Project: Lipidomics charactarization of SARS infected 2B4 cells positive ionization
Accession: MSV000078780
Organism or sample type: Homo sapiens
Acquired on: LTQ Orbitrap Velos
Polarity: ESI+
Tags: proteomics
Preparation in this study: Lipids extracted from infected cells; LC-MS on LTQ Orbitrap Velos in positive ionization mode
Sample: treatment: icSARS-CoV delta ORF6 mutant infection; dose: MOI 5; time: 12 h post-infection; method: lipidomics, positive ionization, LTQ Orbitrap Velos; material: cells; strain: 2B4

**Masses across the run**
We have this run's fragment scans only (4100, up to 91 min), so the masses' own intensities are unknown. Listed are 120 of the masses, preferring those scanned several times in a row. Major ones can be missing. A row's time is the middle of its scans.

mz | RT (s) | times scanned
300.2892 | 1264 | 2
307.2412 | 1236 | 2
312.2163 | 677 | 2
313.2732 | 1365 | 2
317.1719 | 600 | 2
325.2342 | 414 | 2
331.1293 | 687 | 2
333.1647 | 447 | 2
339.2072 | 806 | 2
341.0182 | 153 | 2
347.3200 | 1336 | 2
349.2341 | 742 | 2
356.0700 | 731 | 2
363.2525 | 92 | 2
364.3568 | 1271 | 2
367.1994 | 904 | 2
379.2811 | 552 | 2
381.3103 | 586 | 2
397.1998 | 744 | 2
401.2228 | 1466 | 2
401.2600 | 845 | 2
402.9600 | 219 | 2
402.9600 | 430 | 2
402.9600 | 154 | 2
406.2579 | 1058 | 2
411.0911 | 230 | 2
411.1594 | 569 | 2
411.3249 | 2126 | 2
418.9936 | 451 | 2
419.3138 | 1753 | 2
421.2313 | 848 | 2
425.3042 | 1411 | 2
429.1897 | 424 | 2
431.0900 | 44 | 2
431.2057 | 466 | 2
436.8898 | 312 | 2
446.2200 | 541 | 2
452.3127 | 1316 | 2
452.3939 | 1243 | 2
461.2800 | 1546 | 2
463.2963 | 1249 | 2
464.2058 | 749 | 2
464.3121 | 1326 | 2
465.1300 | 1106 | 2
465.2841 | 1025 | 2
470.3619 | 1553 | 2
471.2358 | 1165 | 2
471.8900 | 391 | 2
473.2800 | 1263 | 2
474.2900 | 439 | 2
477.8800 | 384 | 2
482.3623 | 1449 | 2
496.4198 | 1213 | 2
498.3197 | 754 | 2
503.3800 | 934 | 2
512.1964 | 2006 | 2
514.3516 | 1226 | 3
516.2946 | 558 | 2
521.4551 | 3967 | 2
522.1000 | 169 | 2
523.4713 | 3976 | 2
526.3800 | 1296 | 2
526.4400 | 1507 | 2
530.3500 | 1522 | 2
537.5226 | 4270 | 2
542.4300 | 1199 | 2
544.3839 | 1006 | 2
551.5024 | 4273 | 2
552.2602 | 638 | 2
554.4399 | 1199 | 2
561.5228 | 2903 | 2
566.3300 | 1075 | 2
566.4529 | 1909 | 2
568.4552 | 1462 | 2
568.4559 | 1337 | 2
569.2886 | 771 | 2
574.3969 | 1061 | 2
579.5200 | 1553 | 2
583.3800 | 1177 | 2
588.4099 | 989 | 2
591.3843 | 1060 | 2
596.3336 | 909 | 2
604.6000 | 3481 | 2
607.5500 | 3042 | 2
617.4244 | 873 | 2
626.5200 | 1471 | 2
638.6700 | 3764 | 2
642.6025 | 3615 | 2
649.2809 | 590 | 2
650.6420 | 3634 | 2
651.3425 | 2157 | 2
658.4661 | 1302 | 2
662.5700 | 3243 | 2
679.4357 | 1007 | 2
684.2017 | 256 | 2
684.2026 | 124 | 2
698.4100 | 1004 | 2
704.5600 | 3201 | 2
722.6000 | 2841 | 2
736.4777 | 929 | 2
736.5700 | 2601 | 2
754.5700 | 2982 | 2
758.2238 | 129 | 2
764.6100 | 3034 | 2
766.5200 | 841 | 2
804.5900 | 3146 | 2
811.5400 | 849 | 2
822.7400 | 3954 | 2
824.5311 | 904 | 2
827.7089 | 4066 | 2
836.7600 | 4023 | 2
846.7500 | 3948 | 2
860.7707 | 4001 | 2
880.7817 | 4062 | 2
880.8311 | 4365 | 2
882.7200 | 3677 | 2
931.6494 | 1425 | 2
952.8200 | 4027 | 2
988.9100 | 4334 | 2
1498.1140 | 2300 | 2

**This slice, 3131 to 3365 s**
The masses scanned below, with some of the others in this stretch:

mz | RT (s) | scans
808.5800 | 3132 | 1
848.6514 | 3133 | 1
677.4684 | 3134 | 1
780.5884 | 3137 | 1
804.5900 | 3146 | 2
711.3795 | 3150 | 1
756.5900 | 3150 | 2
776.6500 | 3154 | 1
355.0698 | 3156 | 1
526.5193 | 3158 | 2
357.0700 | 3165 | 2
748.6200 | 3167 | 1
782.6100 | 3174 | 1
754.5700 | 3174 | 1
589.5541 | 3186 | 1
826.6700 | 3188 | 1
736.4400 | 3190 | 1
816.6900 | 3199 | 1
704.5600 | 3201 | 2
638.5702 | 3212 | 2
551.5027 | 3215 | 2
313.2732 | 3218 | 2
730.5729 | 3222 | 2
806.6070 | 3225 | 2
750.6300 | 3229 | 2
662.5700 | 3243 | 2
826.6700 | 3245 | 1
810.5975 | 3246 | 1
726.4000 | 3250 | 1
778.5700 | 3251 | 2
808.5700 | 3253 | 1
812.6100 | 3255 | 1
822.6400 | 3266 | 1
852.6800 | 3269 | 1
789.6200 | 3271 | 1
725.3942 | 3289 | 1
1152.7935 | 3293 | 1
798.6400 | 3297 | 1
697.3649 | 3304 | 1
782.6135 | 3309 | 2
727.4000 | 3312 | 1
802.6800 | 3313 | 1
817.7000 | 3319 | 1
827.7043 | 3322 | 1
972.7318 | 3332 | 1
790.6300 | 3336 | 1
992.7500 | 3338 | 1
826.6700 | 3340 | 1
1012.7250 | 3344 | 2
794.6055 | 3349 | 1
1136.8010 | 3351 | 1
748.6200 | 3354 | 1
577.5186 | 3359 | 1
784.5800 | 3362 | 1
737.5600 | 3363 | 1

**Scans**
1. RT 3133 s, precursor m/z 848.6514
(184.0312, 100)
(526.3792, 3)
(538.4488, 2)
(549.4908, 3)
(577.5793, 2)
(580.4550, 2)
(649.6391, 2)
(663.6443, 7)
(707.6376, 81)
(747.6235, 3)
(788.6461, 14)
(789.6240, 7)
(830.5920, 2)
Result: Best ion formula, uncertain: C50H91NO7P+.

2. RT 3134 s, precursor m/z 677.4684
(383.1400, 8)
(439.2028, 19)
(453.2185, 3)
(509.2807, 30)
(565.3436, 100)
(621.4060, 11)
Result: Neutral losses: C4H8 to 621.4060. Best ion formula, uncertain: C43H66O4P+. Estimated probability 0.52.

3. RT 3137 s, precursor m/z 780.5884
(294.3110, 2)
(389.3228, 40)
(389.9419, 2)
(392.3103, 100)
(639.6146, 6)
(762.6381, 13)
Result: Best ion formula, uncertain: C45H83NO7P+.

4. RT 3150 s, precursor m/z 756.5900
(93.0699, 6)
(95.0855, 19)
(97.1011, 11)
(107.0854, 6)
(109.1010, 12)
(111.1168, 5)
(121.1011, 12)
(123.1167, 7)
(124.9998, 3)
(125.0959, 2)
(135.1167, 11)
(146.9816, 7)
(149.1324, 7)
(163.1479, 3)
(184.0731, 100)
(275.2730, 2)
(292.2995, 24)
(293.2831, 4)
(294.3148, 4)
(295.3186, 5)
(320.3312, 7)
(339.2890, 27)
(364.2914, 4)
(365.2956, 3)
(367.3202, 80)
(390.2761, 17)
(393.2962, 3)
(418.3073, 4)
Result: Composition C43H83NO7P+; not identified further. Estimated probability 0.99. Likely class: Glycerophospholipids.

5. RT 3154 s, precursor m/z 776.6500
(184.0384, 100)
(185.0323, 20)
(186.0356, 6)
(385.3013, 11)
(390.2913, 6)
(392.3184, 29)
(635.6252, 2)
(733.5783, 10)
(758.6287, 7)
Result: Best ion formula, uncertain: C44H91NO7P+. This scan alone may not settle the call.

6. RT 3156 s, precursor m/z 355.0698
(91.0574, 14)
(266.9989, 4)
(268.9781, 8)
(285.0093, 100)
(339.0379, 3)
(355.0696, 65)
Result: Likely siloxane background ion. Estimated probability 0.95.

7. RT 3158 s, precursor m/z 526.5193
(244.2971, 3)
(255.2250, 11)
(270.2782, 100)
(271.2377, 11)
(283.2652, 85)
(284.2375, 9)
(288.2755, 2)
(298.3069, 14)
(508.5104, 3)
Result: Composition C33H68NO3+; not identified further. This scan alone may not settle the call.

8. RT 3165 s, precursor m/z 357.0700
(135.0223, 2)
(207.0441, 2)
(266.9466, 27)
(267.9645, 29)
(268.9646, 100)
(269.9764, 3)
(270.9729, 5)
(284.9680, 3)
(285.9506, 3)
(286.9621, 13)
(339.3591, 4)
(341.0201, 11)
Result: Likely inorganic or metal-containing ion. Estimated probability 0.65.

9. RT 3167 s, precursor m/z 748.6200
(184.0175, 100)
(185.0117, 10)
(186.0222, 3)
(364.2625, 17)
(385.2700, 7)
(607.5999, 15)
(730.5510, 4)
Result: Neutral losses: C2H8NO4P to 607.5999. Best ion formula, uncertain: C42H87NO7P+. This scan alone may not settle the call.

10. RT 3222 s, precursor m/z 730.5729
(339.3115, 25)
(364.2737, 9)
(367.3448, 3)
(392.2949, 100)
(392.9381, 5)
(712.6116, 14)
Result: Composition C41H81NO7P+; not identified further. Estimated probability 0.97. Likely class: Glycerophospholipids.

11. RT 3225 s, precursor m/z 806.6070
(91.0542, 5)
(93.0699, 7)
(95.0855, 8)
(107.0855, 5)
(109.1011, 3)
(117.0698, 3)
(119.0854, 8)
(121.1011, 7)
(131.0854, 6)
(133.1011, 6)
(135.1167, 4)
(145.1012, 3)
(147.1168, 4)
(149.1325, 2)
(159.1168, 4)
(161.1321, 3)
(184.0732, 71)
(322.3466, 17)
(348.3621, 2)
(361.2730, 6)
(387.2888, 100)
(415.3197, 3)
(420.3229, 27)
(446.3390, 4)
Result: Composition C47H85NO7P+; not identified further. Estimated probability 0.99. Likely class: Glycerophospholipids.

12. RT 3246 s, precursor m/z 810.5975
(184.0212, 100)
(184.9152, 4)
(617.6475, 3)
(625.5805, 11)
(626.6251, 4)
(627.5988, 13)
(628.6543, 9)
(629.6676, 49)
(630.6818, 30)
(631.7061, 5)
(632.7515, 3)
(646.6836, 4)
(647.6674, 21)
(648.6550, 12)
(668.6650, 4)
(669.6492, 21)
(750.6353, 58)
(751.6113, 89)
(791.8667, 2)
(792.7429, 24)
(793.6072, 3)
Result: Best ion formula, uncertain: C46H85NO8P+. Much of the strong signal is not assigned to this ion.

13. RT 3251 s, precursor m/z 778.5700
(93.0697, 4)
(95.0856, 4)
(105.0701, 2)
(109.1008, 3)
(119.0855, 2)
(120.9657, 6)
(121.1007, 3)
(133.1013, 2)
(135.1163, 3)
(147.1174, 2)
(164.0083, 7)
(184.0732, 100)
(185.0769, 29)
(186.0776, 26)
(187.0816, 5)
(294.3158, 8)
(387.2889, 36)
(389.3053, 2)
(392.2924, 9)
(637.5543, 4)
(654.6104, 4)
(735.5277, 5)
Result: Best ion formula, uncertain: C45H81NO7P+. This scan alone may not settle the call. Estimated probability 0.82.

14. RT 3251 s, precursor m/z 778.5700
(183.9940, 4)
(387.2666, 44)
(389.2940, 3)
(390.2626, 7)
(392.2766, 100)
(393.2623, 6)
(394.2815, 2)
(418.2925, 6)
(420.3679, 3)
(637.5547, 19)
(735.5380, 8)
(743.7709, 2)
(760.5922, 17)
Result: Neutral losses: C2H8NO4P to 637.5547. Best ion formula, uncertain: C45H81NO7P+. This scan alone may not settle the call.

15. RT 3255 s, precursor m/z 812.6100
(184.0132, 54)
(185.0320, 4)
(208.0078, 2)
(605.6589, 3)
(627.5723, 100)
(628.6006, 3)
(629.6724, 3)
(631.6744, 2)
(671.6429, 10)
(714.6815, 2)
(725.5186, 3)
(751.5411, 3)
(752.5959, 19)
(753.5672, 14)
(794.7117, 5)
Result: A weak lead: PC 38:3, C46H86NO8P, [M+H]+. This scan alone may not settle the call. Estimated probability 0.63.

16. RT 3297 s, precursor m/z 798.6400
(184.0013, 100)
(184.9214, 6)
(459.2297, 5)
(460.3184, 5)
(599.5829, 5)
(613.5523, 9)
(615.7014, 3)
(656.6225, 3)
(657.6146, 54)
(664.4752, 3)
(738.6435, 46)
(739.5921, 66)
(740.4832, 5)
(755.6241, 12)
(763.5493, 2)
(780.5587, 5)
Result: Best ion formula, uncertain: C46H89NO7P+. This scan alone may not settle the call. Estimated probability 0.68.

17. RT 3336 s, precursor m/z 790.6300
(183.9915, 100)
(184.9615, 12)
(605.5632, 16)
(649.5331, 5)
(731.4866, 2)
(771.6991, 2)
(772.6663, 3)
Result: Composition C44H89NO8P+; not identified further. Estimated probability 0.99. Likely class: Glycerophospholipids.

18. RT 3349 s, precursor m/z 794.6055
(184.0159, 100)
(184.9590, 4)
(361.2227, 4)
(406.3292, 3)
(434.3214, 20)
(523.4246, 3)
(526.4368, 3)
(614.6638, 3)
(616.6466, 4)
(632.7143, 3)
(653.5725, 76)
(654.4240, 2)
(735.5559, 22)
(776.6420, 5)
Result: Best ion formula, uncertain: C46H85NO7P+. Estimated probability 0.78. Likely class: Glycerophospholipids. This scan alone may not settle the call.

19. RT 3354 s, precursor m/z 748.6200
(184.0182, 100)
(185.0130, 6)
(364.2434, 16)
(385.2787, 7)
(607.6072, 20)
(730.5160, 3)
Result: Composition C42H87NO7P+; not identified further. This scan alone may not settle the call. Much of the strong signal is not assigned to this ion.

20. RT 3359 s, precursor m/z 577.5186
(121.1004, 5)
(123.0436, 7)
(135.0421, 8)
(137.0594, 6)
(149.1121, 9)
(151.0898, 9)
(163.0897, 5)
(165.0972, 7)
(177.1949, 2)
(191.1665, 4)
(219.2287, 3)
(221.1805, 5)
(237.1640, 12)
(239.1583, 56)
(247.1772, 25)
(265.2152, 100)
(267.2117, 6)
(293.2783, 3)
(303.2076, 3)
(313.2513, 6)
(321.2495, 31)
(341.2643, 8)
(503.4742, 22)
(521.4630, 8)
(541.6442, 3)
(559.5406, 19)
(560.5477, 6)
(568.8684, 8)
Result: Best ion formula, uncertain: C37H69O4+.

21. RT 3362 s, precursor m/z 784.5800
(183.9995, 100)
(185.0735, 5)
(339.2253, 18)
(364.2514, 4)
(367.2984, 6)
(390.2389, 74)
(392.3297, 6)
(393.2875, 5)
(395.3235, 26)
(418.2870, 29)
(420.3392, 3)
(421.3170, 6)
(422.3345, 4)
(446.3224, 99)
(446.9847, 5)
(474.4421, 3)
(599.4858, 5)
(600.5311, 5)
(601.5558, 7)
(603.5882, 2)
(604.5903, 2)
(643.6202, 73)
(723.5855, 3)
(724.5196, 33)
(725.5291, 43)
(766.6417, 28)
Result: Best ion formula, uncertain: C44H83NO8P+. This scan alone may not settle the call.

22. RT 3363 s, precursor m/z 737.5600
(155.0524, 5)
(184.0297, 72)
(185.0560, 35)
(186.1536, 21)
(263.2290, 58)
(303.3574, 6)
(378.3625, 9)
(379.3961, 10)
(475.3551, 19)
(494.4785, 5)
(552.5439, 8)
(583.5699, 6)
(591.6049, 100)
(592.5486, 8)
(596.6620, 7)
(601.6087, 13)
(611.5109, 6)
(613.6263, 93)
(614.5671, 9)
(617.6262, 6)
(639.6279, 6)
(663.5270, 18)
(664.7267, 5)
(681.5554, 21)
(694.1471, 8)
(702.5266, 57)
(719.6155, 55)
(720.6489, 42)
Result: Neutral losses: H2O + NH3 to 702.5266. Best ion formula, uncertain: C42H78N2O6P+. This scan alone may not settle the call. Much of the strong signal is not assigned to this ion.

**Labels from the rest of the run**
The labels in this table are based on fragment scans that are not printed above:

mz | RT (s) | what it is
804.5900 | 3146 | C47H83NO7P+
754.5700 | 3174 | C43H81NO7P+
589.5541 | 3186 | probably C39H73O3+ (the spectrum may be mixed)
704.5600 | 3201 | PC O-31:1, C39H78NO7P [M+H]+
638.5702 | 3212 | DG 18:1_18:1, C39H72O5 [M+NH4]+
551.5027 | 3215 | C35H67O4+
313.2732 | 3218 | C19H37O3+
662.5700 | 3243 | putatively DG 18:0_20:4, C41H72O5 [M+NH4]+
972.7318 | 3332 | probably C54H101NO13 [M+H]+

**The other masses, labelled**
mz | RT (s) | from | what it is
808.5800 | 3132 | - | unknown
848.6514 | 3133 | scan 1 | tentatively C50H91NO7P+
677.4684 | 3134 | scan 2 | tentatively C43H66O4P+
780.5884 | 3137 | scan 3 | tentatively C45H83NO7P+
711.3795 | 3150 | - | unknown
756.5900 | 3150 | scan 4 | C43H83NO7P+
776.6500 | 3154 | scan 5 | tentatively C44H91NO7P+
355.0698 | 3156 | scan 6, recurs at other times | probably a siloxane background ion (perhaps background, or a peak's tail)
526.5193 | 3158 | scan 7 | probably C33H68NO3+
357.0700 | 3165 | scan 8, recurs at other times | probably an inorganic or metal-containing ion (perhaps background, or a peak's tail)
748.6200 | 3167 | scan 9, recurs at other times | tentatively C42H87NO7P+ (perhaps background, or a peak's tail)
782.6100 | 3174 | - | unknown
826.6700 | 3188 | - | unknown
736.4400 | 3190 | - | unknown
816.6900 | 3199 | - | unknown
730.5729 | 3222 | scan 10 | C41H81NO7P+
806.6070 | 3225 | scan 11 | C47H85NO7P+
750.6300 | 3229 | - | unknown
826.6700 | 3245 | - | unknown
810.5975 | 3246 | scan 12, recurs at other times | tentatively C46H85NO8P+ (the spectrum may be mixed) (perhaps background, or a peak's tail)
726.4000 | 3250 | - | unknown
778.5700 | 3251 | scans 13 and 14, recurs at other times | tentatively C45H81NO7P+ (perhaps background, or a peak's tail)
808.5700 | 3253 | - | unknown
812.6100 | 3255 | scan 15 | tentatively PC 38:3, C46H86NO8P [M+H]+
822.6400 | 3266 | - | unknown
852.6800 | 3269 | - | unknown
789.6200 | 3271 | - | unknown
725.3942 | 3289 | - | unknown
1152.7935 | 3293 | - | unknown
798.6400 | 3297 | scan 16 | tentatively C46H89NO7P+
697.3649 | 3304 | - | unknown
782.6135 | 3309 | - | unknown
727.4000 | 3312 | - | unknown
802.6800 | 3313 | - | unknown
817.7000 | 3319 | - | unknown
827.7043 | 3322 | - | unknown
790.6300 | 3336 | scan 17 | C44H89NO8P+
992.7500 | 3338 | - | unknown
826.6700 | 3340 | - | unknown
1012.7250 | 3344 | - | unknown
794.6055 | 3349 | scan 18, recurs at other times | tentatively C46H85NO7P+ (perhaps background, or a peak's tail)
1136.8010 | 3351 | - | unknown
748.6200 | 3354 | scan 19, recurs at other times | probably C42H87NO7P+ (the spectrum may be mixed) (perhaps background, or a peak's tail)
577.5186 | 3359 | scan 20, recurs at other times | tentatively C37H69O4+ (perhaps background, or a peak's tail)
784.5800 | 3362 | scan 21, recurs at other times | tentatively C44H83NO8P+ (perhaps background, or a peak's tail)
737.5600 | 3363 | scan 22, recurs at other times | tentatively C42H78N2O6P+ (the spectrum may be mixed) (perhaps background, or a peak's tail)